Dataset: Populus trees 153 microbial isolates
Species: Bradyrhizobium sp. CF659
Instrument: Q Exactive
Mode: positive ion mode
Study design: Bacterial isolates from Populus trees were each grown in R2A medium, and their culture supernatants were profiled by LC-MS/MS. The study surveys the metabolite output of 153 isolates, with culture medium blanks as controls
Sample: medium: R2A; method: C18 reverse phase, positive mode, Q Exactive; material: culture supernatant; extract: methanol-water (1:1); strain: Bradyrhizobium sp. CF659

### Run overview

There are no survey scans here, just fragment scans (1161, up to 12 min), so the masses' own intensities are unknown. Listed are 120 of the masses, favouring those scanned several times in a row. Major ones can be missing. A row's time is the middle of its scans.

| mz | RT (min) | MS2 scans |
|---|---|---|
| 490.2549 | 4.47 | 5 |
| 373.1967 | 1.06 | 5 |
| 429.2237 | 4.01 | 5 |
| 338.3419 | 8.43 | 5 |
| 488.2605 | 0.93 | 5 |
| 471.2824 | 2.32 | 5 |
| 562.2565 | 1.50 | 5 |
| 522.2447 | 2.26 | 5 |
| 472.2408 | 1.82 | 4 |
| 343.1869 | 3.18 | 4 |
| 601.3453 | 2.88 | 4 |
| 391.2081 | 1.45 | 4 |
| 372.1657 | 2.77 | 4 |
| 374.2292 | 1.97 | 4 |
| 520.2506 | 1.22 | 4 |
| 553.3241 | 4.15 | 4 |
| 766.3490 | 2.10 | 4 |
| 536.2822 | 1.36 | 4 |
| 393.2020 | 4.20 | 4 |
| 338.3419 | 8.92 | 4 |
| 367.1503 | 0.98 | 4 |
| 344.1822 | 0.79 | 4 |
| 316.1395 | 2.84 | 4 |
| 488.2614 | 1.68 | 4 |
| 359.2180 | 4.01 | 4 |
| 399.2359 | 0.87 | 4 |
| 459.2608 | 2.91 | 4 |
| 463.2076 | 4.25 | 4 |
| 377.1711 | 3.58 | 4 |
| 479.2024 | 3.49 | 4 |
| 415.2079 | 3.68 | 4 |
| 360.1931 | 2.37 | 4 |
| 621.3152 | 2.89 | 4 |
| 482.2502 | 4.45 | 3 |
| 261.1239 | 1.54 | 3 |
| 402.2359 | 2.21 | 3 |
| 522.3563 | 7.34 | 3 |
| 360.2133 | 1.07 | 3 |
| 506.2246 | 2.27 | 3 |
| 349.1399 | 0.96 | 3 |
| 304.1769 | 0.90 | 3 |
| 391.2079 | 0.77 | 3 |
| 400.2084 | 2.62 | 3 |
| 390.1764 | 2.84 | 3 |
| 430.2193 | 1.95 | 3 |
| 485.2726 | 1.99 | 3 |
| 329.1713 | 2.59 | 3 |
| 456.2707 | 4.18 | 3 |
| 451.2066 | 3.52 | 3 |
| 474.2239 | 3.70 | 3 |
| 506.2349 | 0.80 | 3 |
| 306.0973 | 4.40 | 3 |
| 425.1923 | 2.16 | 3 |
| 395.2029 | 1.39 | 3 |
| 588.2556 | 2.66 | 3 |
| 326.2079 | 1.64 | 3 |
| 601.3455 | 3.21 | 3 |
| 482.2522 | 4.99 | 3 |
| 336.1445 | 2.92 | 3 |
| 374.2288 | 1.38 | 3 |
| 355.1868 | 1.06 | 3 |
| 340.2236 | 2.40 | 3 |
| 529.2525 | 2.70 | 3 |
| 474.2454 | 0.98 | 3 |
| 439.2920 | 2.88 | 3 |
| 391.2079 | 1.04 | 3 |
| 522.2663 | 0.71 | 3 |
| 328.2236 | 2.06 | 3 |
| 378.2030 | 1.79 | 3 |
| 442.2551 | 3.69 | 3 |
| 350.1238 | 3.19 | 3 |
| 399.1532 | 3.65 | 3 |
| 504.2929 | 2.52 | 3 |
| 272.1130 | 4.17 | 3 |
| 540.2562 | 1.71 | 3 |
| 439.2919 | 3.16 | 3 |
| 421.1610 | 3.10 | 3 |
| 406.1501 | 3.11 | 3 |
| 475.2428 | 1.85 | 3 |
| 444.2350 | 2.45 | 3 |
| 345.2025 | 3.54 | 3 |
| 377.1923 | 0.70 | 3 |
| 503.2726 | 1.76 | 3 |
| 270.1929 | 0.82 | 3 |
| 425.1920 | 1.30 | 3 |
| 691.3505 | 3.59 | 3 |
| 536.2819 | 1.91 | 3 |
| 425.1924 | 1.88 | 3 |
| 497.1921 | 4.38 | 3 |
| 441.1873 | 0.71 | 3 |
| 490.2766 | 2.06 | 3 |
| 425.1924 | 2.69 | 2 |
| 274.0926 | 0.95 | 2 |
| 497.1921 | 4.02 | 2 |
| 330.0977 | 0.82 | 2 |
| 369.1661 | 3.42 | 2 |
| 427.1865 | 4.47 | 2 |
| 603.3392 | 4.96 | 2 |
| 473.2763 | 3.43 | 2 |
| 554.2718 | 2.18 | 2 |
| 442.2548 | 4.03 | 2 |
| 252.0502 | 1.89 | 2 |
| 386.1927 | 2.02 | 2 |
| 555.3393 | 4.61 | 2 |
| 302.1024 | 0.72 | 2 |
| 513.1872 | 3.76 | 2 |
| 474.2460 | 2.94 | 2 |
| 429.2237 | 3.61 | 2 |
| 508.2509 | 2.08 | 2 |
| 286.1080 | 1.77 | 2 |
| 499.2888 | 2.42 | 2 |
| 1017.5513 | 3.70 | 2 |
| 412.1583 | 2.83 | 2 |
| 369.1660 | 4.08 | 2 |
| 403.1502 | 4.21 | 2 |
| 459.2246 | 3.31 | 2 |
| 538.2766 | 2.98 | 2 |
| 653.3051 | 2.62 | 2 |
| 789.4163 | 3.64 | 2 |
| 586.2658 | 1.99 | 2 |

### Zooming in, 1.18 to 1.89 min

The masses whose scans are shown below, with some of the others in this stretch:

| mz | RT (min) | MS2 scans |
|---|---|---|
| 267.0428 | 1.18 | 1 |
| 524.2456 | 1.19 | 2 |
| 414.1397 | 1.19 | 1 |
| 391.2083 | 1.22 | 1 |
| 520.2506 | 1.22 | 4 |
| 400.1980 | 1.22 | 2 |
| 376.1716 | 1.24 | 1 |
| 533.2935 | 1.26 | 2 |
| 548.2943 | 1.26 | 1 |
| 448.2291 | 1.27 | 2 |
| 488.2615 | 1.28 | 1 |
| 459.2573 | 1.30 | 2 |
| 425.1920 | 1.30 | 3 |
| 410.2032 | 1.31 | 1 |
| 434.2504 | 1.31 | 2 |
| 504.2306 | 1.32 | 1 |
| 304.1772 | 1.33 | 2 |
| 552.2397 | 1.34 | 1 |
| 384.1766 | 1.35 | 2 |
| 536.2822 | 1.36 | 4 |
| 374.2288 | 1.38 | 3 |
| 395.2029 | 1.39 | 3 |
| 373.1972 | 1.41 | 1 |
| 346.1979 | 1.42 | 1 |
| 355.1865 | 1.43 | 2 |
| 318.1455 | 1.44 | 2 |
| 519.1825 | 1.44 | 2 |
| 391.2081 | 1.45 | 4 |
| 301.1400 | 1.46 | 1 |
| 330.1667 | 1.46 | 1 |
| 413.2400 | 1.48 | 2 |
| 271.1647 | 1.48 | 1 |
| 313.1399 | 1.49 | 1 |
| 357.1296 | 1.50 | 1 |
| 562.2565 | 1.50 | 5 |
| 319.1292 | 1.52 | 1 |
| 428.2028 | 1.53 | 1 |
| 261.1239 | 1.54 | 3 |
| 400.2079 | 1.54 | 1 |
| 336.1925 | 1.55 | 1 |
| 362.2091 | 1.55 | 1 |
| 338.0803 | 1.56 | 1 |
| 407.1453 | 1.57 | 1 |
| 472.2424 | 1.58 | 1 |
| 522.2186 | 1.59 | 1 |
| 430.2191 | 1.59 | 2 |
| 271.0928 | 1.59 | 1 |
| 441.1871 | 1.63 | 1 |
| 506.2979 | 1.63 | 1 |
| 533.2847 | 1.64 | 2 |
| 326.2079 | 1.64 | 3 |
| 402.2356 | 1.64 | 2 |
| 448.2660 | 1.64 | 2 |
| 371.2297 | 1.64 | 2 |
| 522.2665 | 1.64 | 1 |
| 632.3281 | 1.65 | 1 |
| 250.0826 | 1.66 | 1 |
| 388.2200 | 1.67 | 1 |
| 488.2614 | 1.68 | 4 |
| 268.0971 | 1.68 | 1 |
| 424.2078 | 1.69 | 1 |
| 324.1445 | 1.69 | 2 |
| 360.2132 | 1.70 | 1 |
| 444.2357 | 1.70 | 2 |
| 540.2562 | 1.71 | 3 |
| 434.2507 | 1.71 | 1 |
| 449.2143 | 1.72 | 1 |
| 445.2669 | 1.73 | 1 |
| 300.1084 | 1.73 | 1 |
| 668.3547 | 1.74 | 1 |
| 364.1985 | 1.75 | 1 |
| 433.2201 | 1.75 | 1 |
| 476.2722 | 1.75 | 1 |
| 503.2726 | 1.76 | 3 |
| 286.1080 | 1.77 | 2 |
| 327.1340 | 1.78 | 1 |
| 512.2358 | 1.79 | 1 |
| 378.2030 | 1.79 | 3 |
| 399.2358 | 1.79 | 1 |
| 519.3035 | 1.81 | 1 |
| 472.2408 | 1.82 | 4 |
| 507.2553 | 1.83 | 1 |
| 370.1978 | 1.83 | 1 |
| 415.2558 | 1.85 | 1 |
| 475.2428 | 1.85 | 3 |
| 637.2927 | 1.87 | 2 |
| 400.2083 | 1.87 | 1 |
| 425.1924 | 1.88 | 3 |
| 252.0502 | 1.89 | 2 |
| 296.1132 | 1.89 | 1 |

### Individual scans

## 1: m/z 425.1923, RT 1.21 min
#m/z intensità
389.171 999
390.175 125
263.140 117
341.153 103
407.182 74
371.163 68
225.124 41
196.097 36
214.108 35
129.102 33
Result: Likely formula C20H28N2O8 ([M+H]+, ion C20H29N2O8+). Confidence 0.95.
Ranked candidates for C20H28N2O8 [M+H]+: O=C(O)C(Cc1ccccc1)NC(=O)C1CCCN1CC(=O)C(O)C(O)C(O)CO (in silico) (7%) | O=C(O)C(Cc1ccccc1)NC(=O)C1CCCN1CC1(O)OC(CO)C(O)C1O (in silico) (6%) | none of these (87%)
Peak assignments: 407.182 C20H27N2O7+ | 389.171 C20H25N2O6+ | 263.140 C14H19N2O3+ | 225.124 C11H17N2O3+

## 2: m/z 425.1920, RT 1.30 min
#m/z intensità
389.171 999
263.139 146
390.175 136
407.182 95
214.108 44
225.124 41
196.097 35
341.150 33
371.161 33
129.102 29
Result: Likely formula C20H28N2O8 ([M+H]+, ion C20H29N2O8+). Confidence 0.95.
Ranked candidates for C20H28N2O8 [M+H]+: O=C(O)C(Cc1ccccc1)NC(=O)C1CCCN1CC(=O)C(O)C(O)C(O)CO (in silico) (7%) | O=C(O)C(Cc1ccccc1)NC(=O)C1CCCN1CC1(O)OC(CO)C(O)C1O (in silico) (6%) | none of these (87%)
Peak assignments: 407.182 C20H27N2O7+ | 389.171 C20H25N2O6+ | 263.139 C14H19N2O3+ | 225.124 C11H17N2O3+ | 214.108 C10H16NO4+

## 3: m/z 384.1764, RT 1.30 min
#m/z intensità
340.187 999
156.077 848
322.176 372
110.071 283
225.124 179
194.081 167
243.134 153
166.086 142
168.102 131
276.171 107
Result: Composition C17H26N3O7+; not identified further. Confidence 0.97.
Peak assignments: 340.187 C16H26N3O5+ | 322.176 C16H24N3O4+ | 276.171 C15H22N3O2+ | 243.134 C11H19N2O4+ | 225.124 C11H17N2O3+ | 194.081 C10H12NO3+ | 168.102 C9H14NO2+ | 166.086 C9H12NO2+ | 156.077 C6H10N3O2+ | 110.071 C5H8N3+

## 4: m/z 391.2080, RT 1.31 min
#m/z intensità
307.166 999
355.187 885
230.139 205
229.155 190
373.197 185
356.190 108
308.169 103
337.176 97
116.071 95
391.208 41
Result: Likely formula C17H30N2O8 ([M+H]+, ion C17H31N2O8+). Confidence 0.97.
Ranked candidates for C17H30N2O8 [M+H]+: CC(C)CC(NCC(=O)C(O)C(O)C(O)CO)C(=O)N1CCCC1C(=O)O (in silico) (15%) | none of these (85%)
Peak assignments: 391.208 C17H31N2O8+ precursor | 373.197 C17H29N2O7+ | 355.187 C17H27N2O6+ | 337.176 C17H25N2O5+ | 307.166 C16H23N2O4+ | 230.139 C11H20NO4+ | 229.155 C11H21N2O3+ | 116.071 C5H10NO2+

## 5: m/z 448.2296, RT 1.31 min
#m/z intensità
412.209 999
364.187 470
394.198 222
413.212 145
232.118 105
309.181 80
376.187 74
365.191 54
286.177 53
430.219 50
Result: Likely formula C19H33N3O9 ([M+H]+, ion C19H34N3O9+). Confidence 0.96.
Peak assignments: 430.219 C19H32N3O8+ | 412.209 C19H30N3O7+ | 394.198 C19H28N3O6+ | 376.187 C19H26N3O5+ | 364.187 C18H26N3O5+ | 309.181 C16H25N2O4+ | 286.177 C13H24N3O4+ | 232.118 C10H18NO5+

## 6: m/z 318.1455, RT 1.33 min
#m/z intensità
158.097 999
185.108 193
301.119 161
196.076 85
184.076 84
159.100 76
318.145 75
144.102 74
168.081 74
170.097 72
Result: Likely formula C16H19N3O4 ([M+H]+, ion C16H20N3O4+). Confidence 0.99. Likely class: Harmala alkaloids.
Ranked candidates for C16H19N3O4 [M+H]+: CC1NC(C(=O)NC(CO)C(=O)O)Cc2c1[nH]c1ccccc21 (in silico) (14%) | none of these (86%)
Peak assignments: 318.145 C16H20N3O4+ precursor | 301.119 C16H17N2O4+ | 196.076 C13H10NO+ | 185.108 C12H13N2+ | 184.076 C12H10NO+ | 170.097 C12H12N+ | 168.081 C12H10N+ | 158.097 C11H12N+ | 144.102 C7H14NO2+

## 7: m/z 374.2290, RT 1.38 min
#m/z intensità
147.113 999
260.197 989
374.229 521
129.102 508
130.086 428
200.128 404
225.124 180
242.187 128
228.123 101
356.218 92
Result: Likely formula C17H31N3O6 ([M+H]+, ion C17H32N3O6+). Confidence 0.99.
Peak assignments: 374.229 C17H32N3O6+ precursor | 356.218 C17H30N3O5+ | 260.197 C12H26N3O3+ | 242.187 C12H24N3O2+ | 228.123 C11H18NO4+ | 225.124 C11H17N2O3+ | 200.128 C10H18NO3+ | 147.113 C6H15N2O2+ | 130.086 C6H12NO2+

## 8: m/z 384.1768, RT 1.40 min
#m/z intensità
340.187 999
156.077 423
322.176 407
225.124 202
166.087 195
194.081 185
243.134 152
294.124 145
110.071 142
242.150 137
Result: Composition C17H26N3O7+; not identified further. Confidence 0.97.
Peak assignments: 340.187 C16H26N3O5+ | 322.176 C16H24N3O4+ | 294.124 C17H16N3O2+ | 243.134 C11H19N2O4+ | 242.150 C11H20N3O3+ | 225.124 C11H17N2O3+ | 194.081 C10H12NO3+ | 166.087 C9H12NO2+ | 156.077 C6H10N3O2+ | 110.071 C5H8N3+

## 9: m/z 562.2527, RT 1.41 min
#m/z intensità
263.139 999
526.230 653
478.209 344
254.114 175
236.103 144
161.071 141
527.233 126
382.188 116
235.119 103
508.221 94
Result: Mass differences fit 2 H2O to 526.230, C6H12O6 to 382.188. Tentative formulas, best first: C29H35F3N3O5+, score 0.14.

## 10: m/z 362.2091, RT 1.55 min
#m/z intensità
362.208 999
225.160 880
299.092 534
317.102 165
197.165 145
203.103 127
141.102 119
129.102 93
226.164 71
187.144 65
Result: Small ions: 141.102 C7H13N2O+.

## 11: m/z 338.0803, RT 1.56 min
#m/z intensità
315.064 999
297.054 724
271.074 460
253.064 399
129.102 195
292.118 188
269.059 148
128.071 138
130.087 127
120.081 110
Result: Small ions: 130.087 C6H12NO2+, 128.071 C6H10NO2+.

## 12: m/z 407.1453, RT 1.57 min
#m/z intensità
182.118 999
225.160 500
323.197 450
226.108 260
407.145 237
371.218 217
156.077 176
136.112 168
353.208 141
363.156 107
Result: Mass differences fit CO2 to 363.156. Small ions: 156.077 C6H10N3O2+, 136.112 C9H14N+.

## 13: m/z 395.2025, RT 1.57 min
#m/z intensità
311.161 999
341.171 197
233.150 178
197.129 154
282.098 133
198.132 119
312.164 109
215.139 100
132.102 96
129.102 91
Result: Mass differences fit 3 H2O to 341.171, C6H10O5 to 233.150, C6H12O6 to 215.139. Tentative formulas, best first: C16H31N2O9+, score 0.69. The first would be C16H30N2O9 as [M+H]+. Under C16H31N2O9+: assigned product ions: 341.171 C16H25N2O6+, 311.161 C15H23N2O5+, 282.098 C13H16NO6+, 233.150 C10H21N2O4+, 215.139 C10H19N2O3+, 197.129 C10H17N2O2+, 132.102 C6H14NO2+.

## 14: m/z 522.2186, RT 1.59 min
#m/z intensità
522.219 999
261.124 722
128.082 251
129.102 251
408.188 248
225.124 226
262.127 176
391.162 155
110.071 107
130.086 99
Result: Small ions: 130.086 C6H12NO2+, 128.082 C5H10N3O+, 110.071 C5H8N3+.

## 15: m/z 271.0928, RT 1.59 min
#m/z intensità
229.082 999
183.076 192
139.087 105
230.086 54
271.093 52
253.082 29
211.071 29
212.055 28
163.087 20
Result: Composition C11H15N2O6+; not identified further. Confidence 1.00. Likely class: Carboxylic acids and derivatives.
Peak assignments: 271.093 C11H15N2O6+ precursor | 229.082 C9H13N2O5+ | 183.076 C8H11N2O3+ | 139.087 C7H11N2O+

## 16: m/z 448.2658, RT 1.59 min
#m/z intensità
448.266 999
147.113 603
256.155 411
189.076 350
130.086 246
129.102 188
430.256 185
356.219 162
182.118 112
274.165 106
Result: Tentative composition C20H38N3O8+. Confidence 0.62.
Peak assignments: 448.266 C20H38N3O8+ precursor | 430.256 C20H36N3O7+ | 356.219 C17H30N3O5+ | 274.165 C13H24NO5+ | 256.155 C13H22NO4+ | 189.076 C8H13O5+ | 182.118 C10H16NO2+ | 147.113 C6H15N2O2+ | 130.086 C6H12NO2+

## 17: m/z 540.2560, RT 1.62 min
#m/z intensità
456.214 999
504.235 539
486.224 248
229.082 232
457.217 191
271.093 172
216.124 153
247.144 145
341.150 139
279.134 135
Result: Tentative composition C25H38N3O10+. Confidence 0.53.
Peak assignments: 504.235 C25H34N3O8+ | 486.224 C25H32N3O7+ | 456.214 C24H30N3O6+ | 279.134 C14H19N2O4+ | 271.093 C11H15N2O6+ | 247.144 C14H19N2O2+ | 229.082 C9H13N2O5+ | 216.124 C10H18NO4+

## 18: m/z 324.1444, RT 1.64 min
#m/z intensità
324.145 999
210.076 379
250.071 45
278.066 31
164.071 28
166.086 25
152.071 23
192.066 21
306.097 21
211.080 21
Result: Tentative composition C16H22NO6+. Another ion of the same compound would help confirm this. Confidence 0.63.
Peak assignments: 324.145 C16H22NO6+ precursor | 250.071 C12H12NO5+ | 210.076 C10H12NO4+ | 192.066 C10H10NO3+ | 166.086 C9H12NO2+ | 164.071 C9H10NO2+ | 152.071 C8H10NO2+

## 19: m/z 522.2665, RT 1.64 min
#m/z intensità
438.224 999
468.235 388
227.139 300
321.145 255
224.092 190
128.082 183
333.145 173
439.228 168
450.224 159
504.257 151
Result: Mass differences fit H2O to 504.257, 3 H2O to 468.235. Small ions: 128.082 C5H10N3O+.

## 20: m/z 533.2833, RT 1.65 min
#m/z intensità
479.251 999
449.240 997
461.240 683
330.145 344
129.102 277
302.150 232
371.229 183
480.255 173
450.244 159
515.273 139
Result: Mass differences fit H2O to 515.273, 3 H2O to 479.251, C6H10O5 to 371.229.

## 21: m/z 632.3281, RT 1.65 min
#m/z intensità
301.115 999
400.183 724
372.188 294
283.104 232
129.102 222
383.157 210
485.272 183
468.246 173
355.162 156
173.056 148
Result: Likely formula C26H45N7O11 ([M+H]+, ion C26H46N7O11+). Confidence 0.90.
Peak assignments: 383.157 C16H23N4O7+ | 355.162 C15H23N4O6+ | 301.115 C11H17N4O6+ | 283.104 C11H15N4O5+ | 173.056 C6H9N2O4+

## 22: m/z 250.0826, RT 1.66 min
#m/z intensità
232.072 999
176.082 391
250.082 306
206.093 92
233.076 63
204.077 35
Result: Likely formula C11H11N3O4 ([M+H]+, ion C11H12N3O4+). Confidence 0.95.
Peak assignments: 250.082 C11H12N3O4+ precursor | 232.072 C11H10N3O3+ | 206.093 C10H12N3O2+ | 176.082 C9H10N3O+

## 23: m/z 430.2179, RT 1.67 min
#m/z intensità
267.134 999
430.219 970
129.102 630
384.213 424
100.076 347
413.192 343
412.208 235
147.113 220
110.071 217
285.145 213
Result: Likely formula C19H31N3O8 ([M+H]+, ion C19H32N3O8+). Confidence 0.88.
Peak assignments: 430.219 C19H32N3O8+ precursor | 413.192 C19H29N2O8+ | 412.208 C19H30N3O7+ | 384.213 C18H30N3O6+ | 285.145 C13H21N2O5+ | 267.134 C13H19N2O4+ | 147.113 C6H15N2O2+ | 110.071 C5H8N3+ | 100.076 C5H10NO+

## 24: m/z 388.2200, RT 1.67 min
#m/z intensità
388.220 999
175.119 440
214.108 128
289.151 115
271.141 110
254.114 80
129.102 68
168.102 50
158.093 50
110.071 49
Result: Likely formula C16H29N5O6 ([M+H]+, ion C16H30N5O6+). Confidence 0.91. Likely class: Carboxylic acids and derivatives.
Peak assignments: 388.220 C16H30N5O6+ precursor | 289.151 C11H21N4O5+ | 271.141 C11H19N4O4+ | 254.114 C11H16N3O4+ | 214.108 C10H16NO4+ | 175.119 C6H15N4O2+ | 168.102 C9H14NO2+ | 158.093 C6H12N3O2+ | 110.071 C5H8N3+

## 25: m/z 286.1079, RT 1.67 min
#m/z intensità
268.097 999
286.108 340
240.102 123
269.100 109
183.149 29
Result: Likely formula C16H15NO4 ([M+H]+, ion C16H16NO4+). Confidence 0.95.
Ranked candidates for C16H15NO4 [M+H]+: Coumarin 343, O=C(O)c1cc2cc3c4c(c2oc1=O)CCCN4CCC3 (38%) | Colletopyrandione, Cc1oc(=O)c(C2=Nc3ccccc3C2(C)O)c(O)c1C (3%) | none of these (59%)
Peak assignments: 286.108 C16H16NO4+ precursor | 268.097 C16H14NO3+ | 240.102 C15H14NO2+

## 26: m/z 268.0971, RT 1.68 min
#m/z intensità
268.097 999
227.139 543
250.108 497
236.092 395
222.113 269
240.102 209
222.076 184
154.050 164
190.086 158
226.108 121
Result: Tentative composition C16H14NO3+. This spectrum alone may not be enough to confirm it.

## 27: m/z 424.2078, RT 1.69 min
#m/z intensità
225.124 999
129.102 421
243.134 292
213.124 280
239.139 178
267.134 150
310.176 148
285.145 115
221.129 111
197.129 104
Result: Likely formula C20H29N3O7 ([M+H]+, ion C20H30N3O7+). Confidence 0.90.
Peak assignments: 310.176 C15H24N3O4+ | 285.145 C13H21N2O5+ | 267.134 C13H19N2O4+ | 243.134 C11H19N2O4+ | 239.139 C12H19N2O3+ | 225.124 C11H17N2O3+ | 221.129 C12H17N2O2+ | 213.124 C10H17N2O3+ | 197.129 C10H17N2O2+

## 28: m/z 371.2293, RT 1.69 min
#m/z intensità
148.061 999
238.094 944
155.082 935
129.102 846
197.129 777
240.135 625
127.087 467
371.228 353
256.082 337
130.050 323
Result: Likely formula C17H30N4O5 ([M+H]+, ion C17H31N4O5+). Confidence 0.97.
Ranked candidates for C17H30N4O5 [M+H]+: CC(C)C(NC(=O)C(NC(=O)C1CCCN1C(=O)CN)C(C)C)C(=O)O (in silico) (16%) | none of these (84%)
Peak assignments: 371.228 C17H31N4O5+ precursor | 240.135 C11H18N3O3+ | 197.129 C10H17N2O2+ | 155.082 C7H11N2O2+ | 148.061 C5H10NO4+ | 130.050 C5H8NO3+ | 127.087 C6H11N2O+

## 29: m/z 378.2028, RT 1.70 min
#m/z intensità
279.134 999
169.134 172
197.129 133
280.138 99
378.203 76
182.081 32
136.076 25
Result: [M+H]+ of C19H27N3O5; a weak lead is Val-Pro-Tyr, CC(C)C(N)C(=O)N1CCCC1C(=O)NC(Cc1ccc(O)cc1)C(=O)O or something close to it. Confidence 0.63.
Peak assignments: 378.203 C19H28N3O5+ precursor | 279.134 C14H19N2O4+ | 197.129 C10H17N2O2+ | 169.134 C9H17N2O+

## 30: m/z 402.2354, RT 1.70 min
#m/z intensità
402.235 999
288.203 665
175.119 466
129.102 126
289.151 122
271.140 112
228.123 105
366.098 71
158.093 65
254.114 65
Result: Likely formula C17H31N5O6 ([M+H]+, ion C17H32N5O6+). Confidence 0.82.
Peak assignments: 402.235 C17H32N5O6+ precursor | 289.151 C11H21N4O5+ | 288.203 C12H26N5O3+ | 271.140 C11H19N4O4+ | 254.114 C11H16N3O4+ | 228.123 C11H18NO4+ | 175.119 C6H15N4O2+ | 158.093 C6H12N3O2+

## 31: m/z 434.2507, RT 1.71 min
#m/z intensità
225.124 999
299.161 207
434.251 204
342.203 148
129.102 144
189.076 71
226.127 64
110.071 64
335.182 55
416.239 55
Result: Tentative composition C19H36N3O8+. Confidence 0.67.
Peak assignments: 434.251 C19H36N3O8+ precursor | 416.239 C19H34N3O7+ | 342.203 C16H28N3O5+ | 335.182 C14H27N2O7+ | 299.161 C14H23N2O5+ | 225.124 C11H17N2O3+ | 189.076 C8H13O5+ | 110.071 C5H8N3+

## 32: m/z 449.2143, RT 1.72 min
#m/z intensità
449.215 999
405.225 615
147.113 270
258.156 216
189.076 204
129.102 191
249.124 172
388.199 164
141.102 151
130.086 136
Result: Likely formula C20H28N6O6 ([M+H]+, ion C20H29N6O6+). A better scan would help confirm this. Confidence 0.73.
Peak assignments: 449.215 C20H29N6O6+ precursor | 405.225 C19H29N6O4+ | 388.199 C19H26N5O4+ | 258.156 C10H20N5O3+ | 249.124 C13H17N2O3+ | 189.076 C8H13O5+ | 147.113 C6H15N2O2+ | 141.102 C7H13N2O+ | 130.086 C6H12NO2+

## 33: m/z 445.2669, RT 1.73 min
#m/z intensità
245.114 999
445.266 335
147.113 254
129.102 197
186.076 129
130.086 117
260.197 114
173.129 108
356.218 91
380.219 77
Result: Likely formula C20H36N4O7 ([M+H]+, ion C20H37N4O7+). Confidence 0.74.
Peak assignments: 445.266 C20H37N4O7+ precursor | 380.219 C19H30N3O5+ | 356.218 C17H30N3O5+ | 260.197 C12H26N3O3+ | 245.114 C10H17N2O5+ | 186.076 C8H12NO4+ | 173.129 C8H17N2O2+ | 147.113 C6H15N2O2+ | 130.086 C6H12NO2+

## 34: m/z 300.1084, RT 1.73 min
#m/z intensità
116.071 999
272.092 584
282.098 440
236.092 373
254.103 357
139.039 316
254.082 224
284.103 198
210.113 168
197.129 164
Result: Likely formula C13H17NO7 ([M+H]+, ion C13H18NO7+). Confidence 0.95. Likely class: Carboxylic acids and derivatives.
Peak assignments: 282.098 C13H16NO6+ | 254.103 C12H16NO5+ | 236.092 C12H14NO4+ | 210.113 C11H16NO3+ | 139.039 C7H7O3+ | 116.071 C5H10NO2+

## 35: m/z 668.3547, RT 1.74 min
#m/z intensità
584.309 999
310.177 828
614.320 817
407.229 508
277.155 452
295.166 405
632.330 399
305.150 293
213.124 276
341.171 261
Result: No annotation.

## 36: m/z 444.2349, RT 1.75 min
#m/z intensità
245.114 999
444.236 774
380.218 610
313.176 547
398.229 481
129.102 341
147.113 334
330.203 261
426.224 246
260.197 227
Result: Likely formula C20H33N3O8 ([M+H]+, ion C20H34N3O8+). Confidence 0.89.
Peak assignments: 444.236 C20H34N3O8+ precursor | 426.224 C20H32N3O7+ | 398.229 C19H32N3O6+ | 380.218 C19H30N3O5+ | 330.203 C15H28N3O5+ | 313.176 C15H25N2O5+ | 260.197 C12H26N3O3+ | 245.114 C10H17N2O5+ | 147.113 C6H15N2O2+

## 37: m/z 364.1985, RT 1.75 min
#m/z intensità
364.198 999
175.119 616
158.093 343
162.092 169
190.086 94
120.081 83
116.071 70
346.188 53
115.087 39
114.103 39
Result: [M+H]+ of C17H25N5O4; a weak lead is CC(=O)NC(Cc1ccccc1)C(=O)NC(CCCN=C(N)N)C(=O)O or something close to it. Confidence 0.57.
Peak assignments: 364.198 C17H26N5O4+ precursor | 346.188 C17H24N5O3+ | 190.086 C11H12NO2+ | 175.119 C6H15N4O2+ | 162.092 C10H12NO+ | 158.093 C6H12N3O2+ | 116.071 C5H10NO2+ | 115.087 C5H11N2O+ | 114.103 C5H12N3+

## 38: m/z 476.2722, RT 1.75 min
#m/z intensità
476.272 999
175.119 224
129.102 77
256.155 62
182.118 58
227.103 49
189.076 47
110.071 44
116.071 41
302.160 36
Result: Small ions: 116.071 C5H10NO2+, 110.071 C5H8N3+. Tentative formulas, best first: C20H38N5O8+, score 0.41.

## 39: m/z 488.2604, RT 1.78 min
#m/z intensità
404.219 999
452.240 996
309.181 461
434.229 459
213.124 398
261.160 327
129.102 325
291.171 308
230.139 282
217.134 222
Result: Likely formula C22H37N3O9 ([M+H]+, ion C22H38N3O9+). Confidence 0.74.
Peak assignments: 452.240 C22H34N3O7+ | 434.229 C22H32N3O6+ | 404.219 C21H30N3O5+ | 309.181 C16H25N2O4+ | 291.171 C16H23N2O3+ | 261.160 C15H21N2O2+ | 230.139 C11H20NO4+ | 217.134 C13H17N2O+ | 213.124 C10H17N2O3+

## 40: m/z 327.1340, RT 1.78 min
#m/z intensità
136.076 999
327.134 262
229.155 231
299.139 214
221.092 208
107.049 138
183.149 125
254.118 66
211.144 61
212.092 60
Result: [M+H]+ of C18H18N2O4; a weak lead is O=C1NC(Cc2ccc(O)cc2)C(=O)NC1Cc1ccc(O)cc1 or something close to it. Confidence 0.66.
Peak assignments: 327.134 C18H19N2O4+ precursor | 299.139 C17H19N2O3+ | 254.118 C16H16NO2+ | 221.092 C11H13N2O3+ | 212.092 C10H14NO4+ | 136.076 C8H10NO+ | 107.049 C7H7O+

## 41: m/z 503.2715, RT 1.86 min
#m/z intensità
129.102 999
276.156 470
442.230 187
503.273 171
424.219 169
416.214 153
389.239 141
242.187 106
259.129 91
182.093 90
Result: Likely formula C22H38N4O9 ([M+H]+, ion C22H39N4O9+). Confidence 0.85.
Peak assignments: 503.273 C22H39N4O9+ precursor | 442.230 C21H34N2O8+• | 424.219 C21H32N2O7+• | 416.214 C19H32N2O8+• | 389.239 C17H33N4O6+ | 276.156 C11H22N3O5+ | 259.129 C11H19N2O5+ | 242.187 C12H24N3O2+ | 182.093 C8H12N3O2+

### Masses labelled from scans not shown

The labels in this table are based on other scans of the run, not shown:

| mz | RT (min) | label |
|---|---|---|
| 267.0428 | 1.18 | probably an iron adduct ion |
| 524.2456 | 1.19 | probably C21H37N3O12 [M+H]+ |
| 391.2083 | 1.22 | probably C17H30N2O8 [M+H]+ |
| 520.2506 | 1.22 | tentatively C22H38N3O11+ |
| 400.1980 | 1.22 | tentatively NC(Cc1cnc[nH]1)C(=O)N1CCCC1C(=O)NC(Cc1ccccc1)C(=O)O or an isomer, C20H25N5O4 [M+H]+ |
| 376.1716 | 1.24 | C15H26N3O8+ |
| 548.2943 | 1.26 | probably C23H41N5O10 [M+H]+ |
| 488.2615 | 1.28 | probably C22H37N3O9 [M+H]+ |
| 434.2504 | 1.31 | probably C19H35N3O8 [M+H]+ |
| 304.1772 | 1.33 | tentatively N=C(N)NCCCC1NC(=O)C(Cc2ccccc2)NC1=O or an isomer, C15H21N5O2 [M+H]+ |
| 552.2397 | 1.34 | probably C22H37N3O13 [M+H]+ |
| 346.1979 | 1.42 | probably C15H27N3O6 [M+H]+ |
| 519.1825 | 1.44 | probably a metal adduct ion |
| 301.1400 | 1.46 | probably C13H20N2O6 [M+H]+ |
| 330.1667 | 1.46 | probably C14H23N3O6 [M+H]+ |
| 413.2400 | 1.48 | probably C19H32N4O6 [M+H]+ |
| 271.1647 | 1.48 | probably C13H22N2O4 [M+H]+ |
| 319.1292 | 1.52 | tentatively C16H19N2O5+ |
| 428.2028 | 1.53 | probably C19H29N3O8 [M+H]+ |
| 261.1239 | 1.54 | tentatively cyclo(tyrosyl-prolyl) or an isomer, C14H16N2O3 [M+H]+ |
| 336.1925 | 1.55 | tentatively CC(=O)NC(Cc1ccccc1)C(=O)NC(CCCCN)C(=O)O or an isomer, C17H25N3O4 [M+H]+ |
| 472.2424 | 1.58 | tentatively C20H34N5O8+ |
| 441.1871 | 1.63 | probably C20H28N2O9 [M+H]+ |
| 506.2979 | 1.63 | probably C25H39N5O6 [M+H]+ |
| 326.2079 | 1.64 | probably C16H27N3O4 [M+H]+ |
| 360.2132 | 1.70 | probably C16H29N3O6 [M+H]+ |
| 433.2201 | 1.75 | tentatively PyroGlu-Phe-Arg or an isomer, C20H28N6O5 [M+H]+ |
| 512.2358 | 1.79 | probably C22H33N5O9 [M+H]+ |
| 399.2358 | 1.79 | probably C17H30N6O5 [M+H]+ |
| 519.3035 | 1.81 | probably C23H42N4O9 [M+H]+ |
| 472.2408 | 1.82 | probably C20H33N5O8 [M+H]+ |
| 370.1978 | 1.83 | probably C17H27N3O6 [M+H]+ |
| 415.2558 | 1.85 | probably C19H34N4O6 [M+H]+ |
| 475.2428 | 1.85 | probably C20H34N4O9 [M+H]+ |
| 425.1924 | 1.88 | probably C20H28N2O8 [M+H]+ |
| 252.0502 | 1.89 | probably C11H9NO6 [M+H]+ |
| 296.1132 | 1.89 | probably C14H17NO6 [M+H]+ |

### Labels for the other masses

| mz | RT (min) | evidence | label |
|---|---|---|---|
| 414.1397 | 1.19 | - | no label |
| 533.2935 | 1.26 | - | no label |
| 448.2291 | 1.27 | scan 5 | probably C19H33N3O9 [M+H]+ |
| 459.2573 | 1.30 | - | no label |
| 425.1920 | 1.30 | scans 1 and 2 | probably C20H28N2O8 [M+H]+ |
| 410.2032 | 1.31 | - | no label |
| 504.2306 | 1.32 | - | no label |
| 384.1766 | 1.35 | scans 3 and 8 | C17H26N3O7+ |
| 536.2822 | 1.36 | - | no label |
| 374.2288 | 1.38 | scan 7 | probably C17H31N3O6 [M+H]+ |
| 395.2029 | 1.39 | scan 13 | no label |
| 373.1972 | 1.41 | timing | probably [M+H-H2O]+ of the molecule that gives 391.2081 (C17H30N2O8) |
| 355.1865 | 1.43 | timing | probably [M+H-2H2O]+ of the molecule that gives 391.2081 (C17H30N2O8) |
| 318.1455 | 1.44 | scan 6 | probably C16H19N3O4 [M+H]+ |
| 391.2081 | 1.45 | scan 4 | probably C17H30N2O8 [M+H]+ |
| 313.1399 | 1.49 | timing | probably [M+H-NH3]+ of the molecule that gives 330.1667 (C14H23N3O6) |
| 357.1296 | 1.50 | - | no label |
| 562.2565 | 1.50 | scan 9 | no label |
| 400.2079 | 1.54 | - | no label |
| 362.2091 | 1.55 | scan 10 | no label |
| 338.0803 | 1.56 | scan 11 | no label |
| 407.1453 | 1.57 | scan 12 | no label |
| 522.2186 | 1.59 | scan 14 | no label |
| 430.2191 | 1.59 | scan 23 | probably C19H31N3O8 [M+H]+ |
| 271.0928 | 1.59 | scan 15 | C11H15N2O6+ |
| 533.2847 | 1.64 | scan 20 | no label |
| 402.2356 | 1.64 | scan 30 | probably C17H31N5O6 [M+H]+ |
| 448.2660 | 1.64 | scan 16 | tentatively C20H38N3O8+ |
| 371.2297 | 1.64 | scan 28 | probably C17H30N4O5 [M+H]+ |
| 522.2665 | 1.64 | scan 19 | no label |
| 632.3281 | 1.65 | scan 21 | probably C26H45N7O11 [M+H]+ |
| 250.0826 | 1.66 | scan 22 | probably C11H11N3O4 [M+H]+ |
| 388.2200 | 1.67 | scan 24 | probably C16H29N5O6 [M+H]+ |
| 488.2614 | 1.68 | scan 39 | probably C22H37N3O9 [M+H]+ |
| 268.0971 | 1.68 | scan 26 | tentatively C16H14NO3+ |
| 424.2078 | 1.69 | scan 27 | probably C20H29N3O7 [M+H]+ |
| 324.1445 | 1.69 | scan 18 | tentatively C16H22NO6+ |
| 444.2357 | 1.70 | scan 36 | probably C20H33N3O8 [M+H]+ |
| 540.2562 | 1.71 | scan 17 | tentatively C25H38N3O10+ |
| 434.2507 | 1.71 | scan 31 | tentatively C19H36N3O8+ |
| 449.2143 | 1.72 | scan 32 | probably C20H28N6O6 [M+H]+ |
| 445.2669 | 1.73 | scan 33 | probably C20H36N4O7 [M+H]+ |
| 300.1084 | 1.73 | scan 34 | probably C13H17NO7 [M+H]+ |
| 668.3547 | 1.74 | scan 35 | no label |
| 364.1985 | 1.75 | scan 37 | tentatively CC(=O)NC(Cc1ccccc1)C(=O)NC(CCCN=C(N)N)C(=O)O or an isomer, C17H25N5O4 [M+H]+ |
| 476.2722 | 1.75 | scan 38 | no label |
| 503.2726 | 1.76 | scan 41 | probably C22H38N4O9 [M+H]+ |
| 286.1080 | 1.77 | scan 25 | probably C16H15NO4 [M+H]+ |
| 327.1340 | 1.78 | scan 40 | tentatively O=C1NC(Cc2ccc(O)cc2)C(=O)NC1Cc1ccc(O)cc1 or an isomer, C18H18N2O4 [M+H]+ |
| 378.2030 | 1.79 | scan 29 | tentatively Val-Pro-Tyr or an isomer, C19H27N3O5 [M+H]+ |
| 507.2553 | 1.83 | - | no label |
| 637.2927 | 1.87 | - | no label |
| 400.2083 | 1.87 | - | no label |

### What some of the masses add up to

- At 1.45 min, 3 masses probably come from one molecule, C17H30N2O8: 391.2081 [M+H]+, 373.1972 [M+H-H2O]+ and 355.1865 [M+H-2H2O]+.
- At 1.46 min, 2 masses probably come from one molecule, C14H23N3O6: 330.1667 [M+H]+ and 313.1399 [M+H-NH3]+.